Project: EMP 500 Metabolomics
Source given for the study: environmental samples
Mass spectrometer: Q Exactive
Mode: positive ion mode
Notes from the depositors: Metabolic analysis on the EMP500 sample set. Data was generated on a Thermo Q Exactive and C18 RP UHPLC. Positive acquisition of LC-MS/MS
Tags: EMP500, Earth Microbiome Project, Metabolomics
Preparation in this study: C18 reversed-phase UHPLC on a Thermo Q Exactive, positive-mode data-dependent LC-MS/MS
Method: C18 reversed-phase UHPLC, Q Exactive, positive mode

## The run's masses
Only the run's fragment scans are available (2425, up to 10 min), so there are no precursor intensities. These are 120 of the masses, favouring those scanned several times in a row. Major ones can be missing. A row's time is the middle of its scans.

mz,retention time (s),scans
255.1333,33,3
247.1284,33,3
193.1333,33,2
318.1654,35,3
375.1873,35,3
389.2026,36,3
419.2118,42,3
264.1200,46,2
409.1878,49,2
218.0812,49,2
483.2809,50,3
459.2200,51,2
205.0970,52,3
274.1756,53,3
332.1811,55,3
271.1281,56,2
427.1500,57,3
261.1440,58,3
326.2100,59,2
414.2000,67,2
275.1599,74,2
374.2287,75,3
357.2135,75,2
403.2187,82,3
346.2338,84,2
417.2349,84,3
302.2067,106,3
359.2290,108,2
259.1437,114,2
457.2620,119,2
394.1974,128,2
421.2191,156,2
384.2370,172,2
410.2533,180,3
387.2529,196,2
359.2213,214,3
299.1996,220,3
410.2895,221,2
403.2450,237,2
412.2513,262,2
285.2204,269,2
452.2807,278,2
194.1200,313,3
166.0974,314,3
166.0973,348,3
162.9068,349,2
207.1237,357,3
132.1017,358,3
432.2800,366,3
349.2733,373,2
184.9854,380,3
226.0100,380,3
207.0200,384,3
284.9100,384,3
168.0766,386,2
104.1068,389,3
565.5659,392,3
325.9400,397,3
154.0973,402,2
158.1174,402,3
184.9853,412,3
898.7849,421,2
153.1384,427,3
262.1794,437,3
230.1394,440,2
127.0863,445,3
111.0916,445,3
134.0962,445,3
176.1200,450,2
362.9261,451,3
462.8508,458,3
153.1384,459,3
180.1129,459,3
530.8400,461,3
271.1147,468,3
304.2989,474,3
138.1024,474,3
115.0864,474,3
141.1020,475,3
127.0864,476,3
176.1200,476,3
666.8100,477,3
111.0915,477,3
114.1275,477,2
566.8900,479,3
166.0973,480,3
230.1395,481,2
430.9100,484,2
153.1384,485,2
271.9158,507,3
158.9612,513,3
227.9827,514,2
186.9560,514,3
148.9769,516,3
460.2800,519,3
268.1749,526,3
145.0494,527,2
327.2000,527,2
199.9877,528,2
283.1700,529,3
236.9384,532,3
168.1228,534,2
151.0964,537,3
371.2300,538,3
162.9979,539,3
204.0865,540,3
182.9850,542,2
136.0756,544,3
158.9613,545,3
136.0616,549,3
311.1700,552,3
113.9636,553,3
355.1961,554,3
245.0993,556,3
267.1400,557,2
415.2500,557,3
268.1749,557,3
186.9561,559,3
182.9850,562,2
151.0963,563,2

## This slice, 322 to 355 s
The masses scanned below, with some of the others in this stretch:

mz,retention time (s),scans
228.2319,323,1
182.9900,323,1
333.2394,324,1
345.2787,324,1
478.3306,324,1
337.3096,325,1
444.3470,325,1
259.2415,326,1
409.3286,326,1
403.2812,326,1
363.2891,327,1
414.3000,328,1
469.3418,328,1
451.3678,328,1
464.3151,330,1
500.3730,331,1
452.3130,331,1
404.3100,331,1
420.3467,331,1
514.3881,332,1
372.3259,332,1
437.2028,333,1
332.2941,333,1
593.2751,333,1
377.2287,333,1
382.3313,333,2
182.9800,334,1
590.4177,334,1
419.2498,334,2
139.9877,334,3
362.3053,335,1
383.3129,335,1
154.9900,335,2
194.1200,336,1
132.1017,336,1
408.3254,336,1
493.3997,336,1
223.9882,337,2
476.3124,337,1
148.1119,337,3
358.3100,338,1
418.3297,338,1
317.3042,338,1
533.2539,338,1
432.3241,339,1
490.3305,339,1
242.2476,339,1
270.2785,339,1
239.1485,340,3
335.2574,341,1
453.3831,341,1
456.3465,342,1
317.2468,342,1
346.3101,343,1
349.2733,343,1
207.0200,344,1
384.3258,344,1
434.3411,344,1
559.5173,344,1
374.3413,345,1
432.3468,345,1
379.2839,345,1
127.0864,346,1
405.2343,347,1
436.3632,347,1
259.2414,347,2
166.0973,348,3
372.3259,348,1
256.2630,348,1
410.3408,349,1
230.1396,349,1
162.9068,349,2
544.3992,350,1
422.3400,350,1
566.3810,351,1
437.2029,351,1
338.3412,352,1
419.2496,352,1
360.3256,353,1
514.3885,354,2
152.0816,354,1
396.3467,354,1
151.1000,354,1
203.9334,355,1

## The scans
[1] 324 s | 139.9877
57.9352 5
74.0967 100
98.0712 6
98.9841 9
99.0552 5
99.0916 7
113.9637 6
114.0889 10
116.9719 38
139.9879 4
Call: Likely inorganic or metal-containing ion. This scan alone may not settle the call.

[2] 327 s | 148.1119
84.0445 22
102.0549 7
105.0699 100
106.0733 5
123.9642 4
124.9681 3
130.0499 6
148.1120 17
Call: Ion formula C10H14N+; adduct and structure open.
Assigned peaks:
105.0699 C8H9+ loss of C2H5N
148.1120 C10H14N+ (precursor)

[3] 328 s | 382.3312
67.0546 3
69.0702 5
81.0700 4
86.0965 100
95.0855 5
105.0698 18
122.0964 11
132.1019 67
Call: Tentatively the lipid FA 17:1 amide of leucine (C23H43NO3, [M+H]+).
Assigned peaks:
69.0702 C5H9+
81.0700 C6H9+
86.0965 C5H12N+
95.0855 C7H11+
105.0698 C8H9+
122.0964 C8H12N+
132.1019 C6H14NO2+

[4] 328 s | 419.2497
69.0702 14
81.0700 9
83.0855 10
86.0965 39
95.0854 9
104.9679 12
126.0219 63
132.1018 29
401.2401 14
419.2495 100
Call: Precursor loses H2O to 401.2401. Fragments with one fitting formula: 132.1018 C6H14NO2+, 95.0854 C7H11+, 86.0965 C5H12N+, 83.0855 C6H11+, 81.0700 C6H9+, 69.0702 C5H9+.

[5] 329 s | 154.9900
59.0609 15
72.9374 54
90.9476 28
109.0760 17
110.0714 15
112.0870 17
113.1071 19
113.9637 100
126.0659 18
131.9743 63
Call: Likely iron adduct ion: FeC4H7N2O+.

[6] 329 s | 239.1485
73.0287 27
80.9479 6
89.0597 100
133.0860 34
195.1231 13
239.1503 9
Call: [M+H]+ of C10H22O6, probably pentaethylene glycol, OCCOCCOCCOCCOCCO. Likely class: Organooxygen compounds.
Structure candidates for C10H22O6 [M+H]+, most likely first:
88% pentaethylene glycol, OCCOCCOCCOCCOCCO
12% something else
Assigned peaks:
73.0287 C3H5O2+
89.0597 C4H9O2+
133.0860 C6H13O3+
195.1231 C8H19O5+ loss of C2H4O
239.1503 C10H23O6+ (precursor)

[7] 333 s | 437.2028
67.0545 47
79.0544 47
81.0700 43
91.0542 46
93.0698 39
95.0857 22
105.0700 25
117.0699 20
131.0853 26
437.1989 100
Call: Fragments with one fitting formula: 131.0853 C10H11+, 117.0699 C9H9+, 105.0700 C8H9+, 95.0857 C7H11+, 93.0698 C7H9+, 91.0542 C7H7+, 81.0700 C6H9+, 79.0544 C6H7+, 67.0545 C5H7+. Tentative formulas, best first: C20H29N4O7+ 0.33; C19H33O11+ 0.15.

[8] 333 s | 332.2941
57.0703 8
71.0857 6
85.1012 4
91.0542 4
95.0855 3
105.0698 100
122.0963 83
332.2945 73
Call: C22H38NO+; most likely C22H37NO as [M+H]+. No structure assigned. Likely class: Fatty Acyls.
Assigned peaks:
57.0703 C4H9+
71.0857 C5H11+
105.0698 C8H9+
122.0963 C8H12N+
332.2945 C22H38NO+ (precursor)

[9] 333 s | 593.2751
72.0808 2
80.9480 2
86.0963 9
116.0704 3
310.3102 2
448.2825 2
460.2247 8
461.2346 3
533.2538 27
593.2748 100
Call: Ion formula probably C35H37N4O5+. This scan alone may not settle the call.
Assigned peaks:
72.0808 C4H10N+
86.0963 C5H12N+
116.0704 C5H10NO2+
533.2538 C33H33N4O3+ loss of C2H4O2
593.2748 C35H37N4O5+ (precursor)

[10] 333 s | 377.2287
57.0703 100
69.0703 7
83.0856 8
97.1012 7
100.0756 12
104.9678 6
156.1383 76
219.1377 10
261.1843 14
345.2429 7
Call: Ion formula probably C20H34NaO5+. This ion alone may not settle the call.
Assigned peaks:
57.0703 C4H9+
69.0703 C5H9+
83.0856 C6H11+
97.1012 C7H13+
219.1377 C14H19O2+
261.1843 C17H25O2+

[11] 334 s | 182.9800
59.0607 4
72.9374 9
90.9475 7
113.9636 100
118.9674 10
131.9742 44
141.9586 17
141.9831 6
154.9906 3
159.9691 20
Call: Likely inorganic or metal-containing ion.

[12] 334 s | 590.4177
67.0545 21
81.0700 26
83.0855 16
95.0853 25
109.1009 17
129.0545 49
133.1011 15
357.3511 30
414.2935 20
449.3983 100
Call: Ion formula probably C31H61NO7P+. Likely class: Glycerophospholipids.
Assigned peaks:
67.0545 C5H7+
81.0700 C6H9+
83.0855 C6H11+
95.0853 C7H11+
109.1009 C8H13+
129.0545 C6H9O3+
133.1011 C10H13+
357.3511 C26H45+
449.3983 C29H53O3+

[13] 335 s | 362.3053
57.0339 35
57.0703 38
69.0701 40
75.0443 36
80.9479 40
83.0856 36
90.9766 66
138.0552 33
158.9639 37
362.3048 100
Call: Ion formula probably C23H40NO2+.
Assigned peaks:
57.0339 C3H5O+
57.0703 C4H9+
69.0701 C5H9+
75.0443 C3H7O2+
83.0856 C6H11+
138.0552 C7H8NO2+
362.3048 C23H40NO2+ (precursor)

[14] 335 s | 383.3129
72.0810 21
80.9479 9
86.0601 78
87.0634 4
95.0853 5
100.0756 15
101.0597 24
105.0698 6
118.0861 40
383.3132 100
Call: Ion formula probably C21H44NaO4+. This ion alone may not settle the call. Some main peaks are unassigned, so the spectrum may be mixed.

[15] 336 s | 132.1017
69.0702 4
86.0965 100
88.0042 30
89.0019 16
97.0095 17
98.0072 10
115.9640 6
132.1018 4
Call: C6H14NO2+; most likely C6H13NO2 as [M+H]+. No structure assigned. Likely class: Carboxylic acids and derivatives.
Structure candidates for C6H13NO2 [M+H]+, most likely first:
13% Leucine, CC(C)CC(N)C(=O)O
6% Isoleucine, CCC(C)C(N)C(=O)O
4% Norleucine, CCCCC(N)C(=O)O
77% something else
Assigned peaks:
86.0965 C5H12N+ loss of CH2O2
132.1018 C6H14NO2+ (precursor)

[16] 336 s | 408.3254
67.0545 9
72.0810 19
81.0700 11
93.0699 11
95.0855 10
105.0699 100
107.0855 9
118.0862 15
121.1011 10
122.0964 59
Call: C28H42NO+; most likely C28H41NO as [M+H]+. No structure assigned. Likely class: Fatty Acyls.
Assigned peaks:
67.0545 C5H7+
72.0810 C4H10N+
81.0700 C6H9+
93.0699 C7H9+
95.0855 C7H11+
105.0699 C8H9+
107.0855 C8H11+
121.1011 C9H13+
122.0964 C8H12N+

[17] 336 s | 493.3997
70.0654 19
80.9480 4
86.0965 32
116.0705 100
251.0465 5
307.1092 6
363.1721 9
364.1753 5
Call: C29H53N2O4+; most likely C29H52N2O4 as [M+H]+. No structure assigned. Likely class: Carboxylic acids and derivatives.
Assigned peaks:
70.0654 C4H8N+
86.0965 C5H12N+
116.0705 C5H10NO2+

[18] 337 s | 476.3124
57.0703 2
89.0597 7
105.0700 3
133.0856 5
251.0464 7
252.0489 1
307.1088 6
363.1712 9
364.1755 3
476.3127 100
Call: Ion formula C29H43NNaO3+; adduct and structure open. This ion alone may not settle the call.

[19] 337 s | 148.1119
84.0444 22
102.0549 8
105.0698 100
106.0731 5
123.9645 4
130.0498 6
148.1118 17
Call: Ion formula C10H14N+; adduct and structure open.
Assigned peaks:
105.0698 C8H9+ loss of C2H5N
148.1118 C10H14N+ (precursor)

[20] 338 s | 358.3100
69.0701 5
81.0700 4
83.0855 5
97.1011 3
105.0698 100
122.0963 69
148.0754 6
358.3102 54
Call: C24H40NO+; most likely C24H39NO as [M+H]+. No structure assigned.
Assigned peaks:
69.0701 C5H9+
83.0855 C6H11+
105.0698 C8H9+
122.0963 C8H12N+
148.0754 C9H10NO+
358.3102 C24H40NO+ (precursor)

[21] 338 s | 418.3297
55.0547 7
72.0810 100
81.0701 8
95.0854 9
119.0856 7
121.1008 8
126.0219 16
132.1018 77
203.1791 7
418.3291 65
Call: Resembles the [M+H]+ spectrum of FA 20:4 amide of norvaline (m/z 404.3159); the precursor differs by +CH2. 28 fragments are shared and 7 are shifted. Likely C26H43NO3, observed as [M+H]+. Reads as one more CH2 (methylated form or homolog). The scaffold is a hypothesis.
Assigned peaks:
55.0547 C4H7+
72.0810 C4H10N+
81.0701 C6H9+
95.0854 C7H11+
119.0856 C9H11+
121.1008 C9H13+
132.1018 C6H14NO2+
203.1791 C15H23+
418.3291 C26H44NO3+ (precursor)

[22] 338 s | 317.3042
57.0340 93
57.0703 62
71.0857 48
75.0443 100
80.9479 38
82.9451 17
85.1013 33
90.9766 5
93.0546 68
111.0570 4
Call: Level 3: C19H40O3 | [M+H]+ | MG O-16:0 or isomer. Belongs to ether monoacylglycerol.
Assigned peaks:
57.0340 C3H5O+
57.0703 C4H9+
71.0857 C5H11+
75.0443 C3H7O2+
85.1013 C6H13+
93.0546 C3H9O3+

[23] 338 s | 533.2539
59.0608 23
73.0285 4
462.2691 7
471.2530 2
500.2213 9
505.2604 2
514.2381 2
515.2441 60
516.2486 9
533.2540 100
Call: Ion formula probably C33H33N4O3+.
Assigned peaks:
59.0608 C2H7N2+
73.0285 C3H5O2+
500.2213 C32H28N4O2+•
515.2441 C33H31N4O2+ loss of H2O
533.2540 C33H33N4O3+ (precursor)

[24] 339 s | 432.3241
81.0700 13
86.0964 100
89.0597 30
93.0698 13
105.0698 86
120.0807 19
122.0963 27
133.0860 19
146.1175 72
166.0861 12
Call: Fragments with one fitting formula: 146.1175 C7H16NO2+, 133.0860 C6H13O3+, 122.0963 C8H12N+, 120.0807 C8H10N+, 105.0698 C8H9+, 93.0698 C7H9+, 89.0597 C4H9O2+, 86.0964 C5H12N+, 81.0700 C6H9+.

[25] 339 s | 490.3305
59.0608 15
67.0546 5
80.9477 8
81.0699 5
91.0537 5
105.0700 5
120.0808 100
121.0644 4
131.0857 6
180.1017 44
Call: Ion formula probably C32H44NO3+. Likely class: Carboxylic acids and derivatives.
Assigned peaks:
67.0546 C5H7+
81.0699 C6H9+
91.0537 C7H7+
105.0700 C8H9+
120.0808 C8H10N+
121.0644 C8H9O+
131.0857 C10H11+
180.1017 C10H14NO2+

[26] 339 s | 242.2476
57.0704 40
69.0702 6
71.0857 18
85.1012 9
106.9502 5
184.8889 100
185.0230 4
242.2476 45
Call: Ion formula probably C15H32NO+.

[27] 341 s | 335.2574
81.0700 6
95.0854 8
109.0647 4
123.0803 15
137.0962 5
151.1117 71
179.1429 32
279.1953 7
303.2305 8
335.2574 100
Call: Ion formula C21H35O3+; adduct and structure open.
Assigned peaks:
81.0700 C6H9+
95.0854 C7H11+
109.0647 C7H9O+
123.0803 C8H11O+
137.0962 C9H13O+
151.1117 C10H15O+
179.1429 C12H19O+
279.1953 C17H27O3+ loss of C4H8
303.2305 C20H31O2+ loss of CH4O
335.2574 C21H35O3+ (precursor)

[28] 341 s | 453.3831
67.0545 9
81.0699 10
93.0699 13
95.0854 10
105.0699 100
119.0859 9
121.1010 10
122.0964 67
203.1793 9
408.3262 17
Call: Ion formula probably C30H49N2O+.
Structure candidates for C30H48N2O [M+H]+, most likely first:
22% CC(C)CCCC(C)C1CCC2(C)C3=C(CCC12C)C1(C)Cc2nonc2C(C)(C)C1CC3
78% something else
Assigned peaks:
67.0545 C5H7+
81.0699 C6H9+
93.0699 C7H9+
95.0854 C7H11+
105.0699 C8H9+
119.0859 C9H11+
121.1010 C9H13+
122.0964 C8H12N+
203.1793 C15H23+
408.3262 C28H42NO+ loss of C2H7N

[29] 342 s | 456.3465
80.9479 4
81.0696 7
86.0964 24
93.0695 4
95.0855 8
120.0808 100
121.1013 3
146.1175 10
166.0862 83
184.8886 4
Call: Tentatively the lipid FA 20:2 amide of phenylalanine (C29H45NO3, [M+H]+).
Assigned peaks:
81.0696 C6H9+
86.0964 C5H12N+
95.0855 C7H11+
120.0808 C8H10N+
146.1175 C7H16NO2+
166.0862 C9H12NO2+

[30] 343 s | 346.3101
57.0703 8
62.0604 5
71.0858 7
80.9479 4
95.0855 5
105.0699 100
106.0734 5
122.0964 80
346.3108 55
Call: C23H40NO+; most likely C23H39NO as [M+H]+. No structure assigned. Likely class: Fatty Acyls.
Structure candidates for C23H39NO [M+H]+, most likely first:
5% N-(2-phenylethyl)pentadecanamide, CCCCCCCCCCCCCCC(=O)NCCc1ccccc1
95% something else
Assigned peaks:
57.0703 C4H9+
62.0604 C2H8NO+
71.0858 C5H11+
95.0855 C7H11+
105.0699 C8H9+
122.0964 C8H12N+
346.3108 C23H40NO+ (precursor)

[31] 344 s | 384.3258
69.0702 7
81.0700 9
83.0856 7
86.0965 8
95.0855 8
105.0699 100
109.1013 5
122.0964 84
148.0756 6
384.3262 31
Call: C26H42NO+; most likely C26H41NO as [M+H]+. No structure assigned. Likely class: Fatty Acyls.
Assigned peaks:
69.0702 C5H9+
81.0700 C6H9+
83.0856 C6H11+
86.0965 C5H12N+
95.0855 C7H11+
105.0699 C8H9+
109.1013 C8H13+
122.0964 C8H12N+
148.0756 C9H10NO+
384.3262 C26H42NO+ (precursor)

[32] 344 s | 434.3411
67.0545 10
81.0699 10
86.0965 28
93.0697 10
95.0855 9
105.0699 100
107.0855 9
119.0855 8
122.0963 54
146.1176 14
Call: C30H44NO+; most likely C30H43NO as [M+H]+. No structure assigned. Likely class: Fatty Acyls.
Assigned peaks:
67.0545 C5H7+
81.0699 C6H9+
86.0965 C5H12N+
93.0697 C7H9+
95.0855 C7H11+
105.0699 C8H9+
107.0855 C8H11+
119.0855 C9H11+
122.0963 C8H12N+

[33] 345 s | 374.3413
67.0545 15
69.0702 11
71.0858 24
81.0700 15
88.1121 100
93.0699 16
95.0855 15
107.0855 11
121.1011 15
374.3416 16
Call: C25H44NO+; most likely C25H43NO as [M+H]+. No structure assigned. Likely class: Fatty Acyls.
Structure candidates for C25H43NO [M+H]+, most likely first:
17% CCCCC=CCC=CCC=CCC=CCCCCC(=O)NCCCCC (in silico)
83% something else
Assigned peaks:
67.0545 C5H7+
69.0702 C5H9+
71.0858 C5H11+
81.0700 C6H9+
88.1121 C5H14N+
93.0699 C7H9+
95.0855 C7H11+
107.0855 C8H11+
121.1011 C9H13+
374.3416 C25H44NO+ (precursor)

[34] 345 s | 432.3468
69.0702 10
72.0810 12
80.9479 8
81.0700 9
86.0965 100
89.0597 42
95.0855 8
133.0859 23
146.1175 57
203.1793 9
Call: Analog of FA 20:4 amide of leucine; mass difference +14.0157, +CH2. (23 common, 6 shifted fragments) Formula C27H45NO3, [M+H]+. Treat the relationship as a lead only.
Assigned peaks:
69.0702 C5H9+
81.0700 C6H9+
86.0965 C5H12N+
95.0855 C7H11+
146.1175 C7H16NO2+
203.1793 C15H23+

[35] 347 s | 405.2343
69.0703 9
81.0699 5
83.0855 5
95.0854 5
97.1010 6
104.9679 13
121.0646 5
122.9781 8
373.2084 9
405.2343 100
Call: Precursor loses CH4O to 373.2084. Fragments with one fitting formula: 121.0646 C8H9O+, 97.1010 C7H13+, 95.0854 C7H11+, 83.0855 C6H11+, 81.0699 C6H9+, 69.0703 C5H9+.

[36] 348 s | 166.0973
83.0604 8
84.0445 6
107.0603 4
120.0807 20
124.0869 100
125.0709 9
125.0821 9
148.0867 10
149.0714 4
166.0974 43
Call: Ion formula C8H12N3O+; adduct and structure open.
Assigned peaks:
83.0604 C4H7N2+ loss of C4H5NO
84.0445 C4H6NO+ loss of C4H6N2
107.0603 C6H7N2+ loss of C2H5NO
124.0869 C6H10N3+ loss of C2H2O
125.0709 C6H9N2O+ loss of C2H3N
148.0867 C8H10N3+ loss of H2O
149.0714 C8H9N2O+ loss of NH3
166.0974 C8H12N3O+ (precursor)

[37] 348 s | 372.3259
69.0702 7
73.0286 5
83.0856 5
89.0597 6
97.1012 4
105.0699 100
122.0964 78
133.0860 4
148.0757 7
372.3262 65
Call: C25H42NO+; most likely C25H41NO as [M+H]+. No structure assigned. Likely class: Benzene and substituted derivatives.
Assigned peaks:
69.0702 C5H9+
83.0856 C6H11+
97.1012 C7H13+
105.0699 C8H9+
122.0964 C8H12N+
148.0757 C9H10NO+
372.3262 C25H42NO+ (precursor)

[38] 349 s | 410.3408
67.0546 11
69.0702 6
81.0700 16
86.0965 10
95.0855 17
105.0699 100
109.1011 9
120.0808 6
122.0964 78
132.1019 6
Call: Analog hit: FA 18:3 amide of phenethylamine | [M+H]+ | delta +28.0313 | +C2H4. 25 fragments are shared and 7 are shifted. Likely C28H43NO, observed as [M+H]+. Reads as C2H4 more (chain two carbons longer, or two methyls).
Assigned peaks:
81.0700 C6H9+
95.0855 C7H11+
105.0699 C8H9+
109.1011 C8H13+
120.0808 C8H10N+
122.0964 C8H12N+

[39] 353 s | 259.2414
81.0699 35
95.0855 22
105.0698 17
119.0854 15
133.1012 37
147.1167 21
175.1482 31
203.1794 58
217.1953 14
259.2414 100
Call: Ion formula C19H31+; adduct and structure open.
Assigned peaks:
81.0699 C6H9+
95.0855 C7H11+
105.0698 C8H9+
119.0854 C9H11+
133.1012 C10H13+
147.1167 C11H15+
175.1482 C13H19+ loss of C6H12
203.1794 C15H23+ loss of C4H8
217.1953 C16H25+ loss of C3H6
259.2414 C19H31+ (precursor)

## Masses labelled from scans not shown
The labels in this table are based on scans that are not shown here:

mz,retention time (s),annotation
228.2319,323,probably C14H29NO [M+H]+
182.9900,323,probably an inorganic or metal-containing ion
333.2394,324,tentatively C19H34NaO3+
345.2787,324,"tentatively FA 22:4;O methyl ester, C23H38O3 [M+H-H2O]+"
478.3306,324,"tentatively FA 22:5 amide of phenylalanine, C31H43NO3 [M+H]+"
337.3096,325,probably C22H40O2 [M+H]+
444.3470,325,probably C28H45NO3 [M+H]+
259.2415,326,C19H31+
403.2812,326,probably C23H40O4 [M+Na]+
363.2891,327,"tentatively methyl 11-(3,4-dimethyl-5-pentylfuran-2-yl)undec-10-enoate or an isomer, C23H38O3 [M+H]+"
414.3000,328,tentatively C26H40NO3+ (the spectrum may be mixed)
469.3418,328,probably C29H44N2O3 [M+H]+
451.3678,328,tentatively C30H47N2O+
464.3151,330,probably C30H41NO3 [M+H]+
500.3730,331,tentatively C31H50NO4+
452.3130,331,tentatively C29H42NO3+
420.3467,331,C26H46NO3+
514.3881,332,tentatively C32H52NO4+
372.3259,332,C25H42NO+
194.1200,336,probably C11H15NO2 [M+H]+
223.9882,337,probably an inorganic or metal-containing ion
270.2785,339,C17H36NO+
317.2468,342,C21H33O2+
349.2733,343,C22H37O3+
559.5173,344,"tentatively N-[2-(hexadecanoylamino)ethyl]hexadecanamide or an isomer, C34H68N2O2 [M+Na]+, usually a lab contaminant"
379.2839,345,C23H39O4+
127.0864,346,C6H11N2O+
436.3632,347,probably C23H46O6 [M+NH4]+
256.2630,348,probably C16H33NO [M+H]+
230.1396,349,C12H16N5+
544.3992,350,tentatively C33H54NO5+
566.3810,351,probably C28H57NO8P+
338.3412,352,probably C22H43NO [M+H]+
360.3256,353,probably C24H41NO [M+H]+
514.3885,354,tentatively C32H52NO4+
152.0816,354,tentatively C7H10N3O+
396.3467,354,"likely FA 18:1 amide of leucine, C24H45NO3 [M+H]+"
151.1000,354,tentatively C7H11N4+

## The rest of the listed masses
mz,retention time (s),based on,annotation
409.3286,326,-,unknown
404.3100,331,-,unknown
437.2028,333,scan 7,unknown
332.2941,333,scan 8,probably C22H37NO [M+H]+
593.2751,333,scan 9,tentatively C35H37N4O5+
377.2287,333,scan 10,tentatively C20H34NaO5+
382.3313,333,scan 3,"tentatively FA 17:1 amide of leucine, C23H43NO3 [M+H]+"
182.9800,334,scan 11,probably an inorganic or metal-containing ion
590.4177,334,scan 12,tentatively C31H61NO7P+
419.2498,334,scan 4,unknown
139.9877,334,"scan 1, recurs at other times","probably an inorganic or metal-containing ion (perhaps background, or a peak's tail)"
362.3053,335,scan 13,tentatively C23H40NO2+
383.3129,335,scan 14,tentatively C21H44NaO4+ (the spectrum may be mixed)
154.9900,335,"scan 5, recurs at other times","probably an iron adduct ion (perhaps background, or a peak's tail)"
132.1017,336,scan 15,probably C6H13NO2 [M+H]+
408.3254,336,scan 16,probably C28H41NO [M+H]+
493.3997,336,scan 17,probably C29H52N2O4 [M+H]+
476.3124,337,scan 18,probably C29H43NNaO3+
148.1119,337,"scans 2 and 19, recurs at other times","C10H14N+ (perhaps background, or a peak's tail)"
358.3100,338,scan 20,probably C24H39NO [M+H]+
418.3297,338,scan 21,probably C26H43NO3 [M+H]+
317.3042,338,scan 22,"tentatively MG O-16:0 or an isomer, C19H40O3 [M+H]+"
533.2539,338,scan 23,tentatively C33H33N4O3+
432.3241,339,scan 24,unknown
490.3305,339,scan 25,tentatively C32H44NO3+
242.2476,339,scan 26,tentatively C15H32NO+
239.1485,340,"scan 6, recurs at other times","likely pentaethylene glycol, C10H22O6 [M+H]+, usually a lab contaminant (perhaps background, or a peak's tail)"
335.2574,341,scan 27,C21H35O3+
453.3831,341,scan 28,tentatively C30H49N2O+
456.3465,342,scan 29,"tentatively FA 20:2 amide of phenylalanine, C29H45NO3 [M+H]+"
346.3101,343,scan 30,probably C23H39NO [M+H]+
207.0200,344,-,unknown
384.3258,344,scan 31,probably C26H41NO [M+H]+
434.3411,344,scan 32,probably C30H43NO [M+H]+
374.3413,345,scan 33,probably C25H43NO [M+H]+
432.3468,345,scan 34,probably C27H45NO3 [M+H]+
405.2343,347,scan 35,unknown
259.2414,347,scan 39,C19H31+
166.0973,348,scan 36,C8H12N3O+
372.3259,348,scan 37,probably C25H41NO [M+H]+
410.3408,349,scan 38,probably C28H43NO [M+H]+
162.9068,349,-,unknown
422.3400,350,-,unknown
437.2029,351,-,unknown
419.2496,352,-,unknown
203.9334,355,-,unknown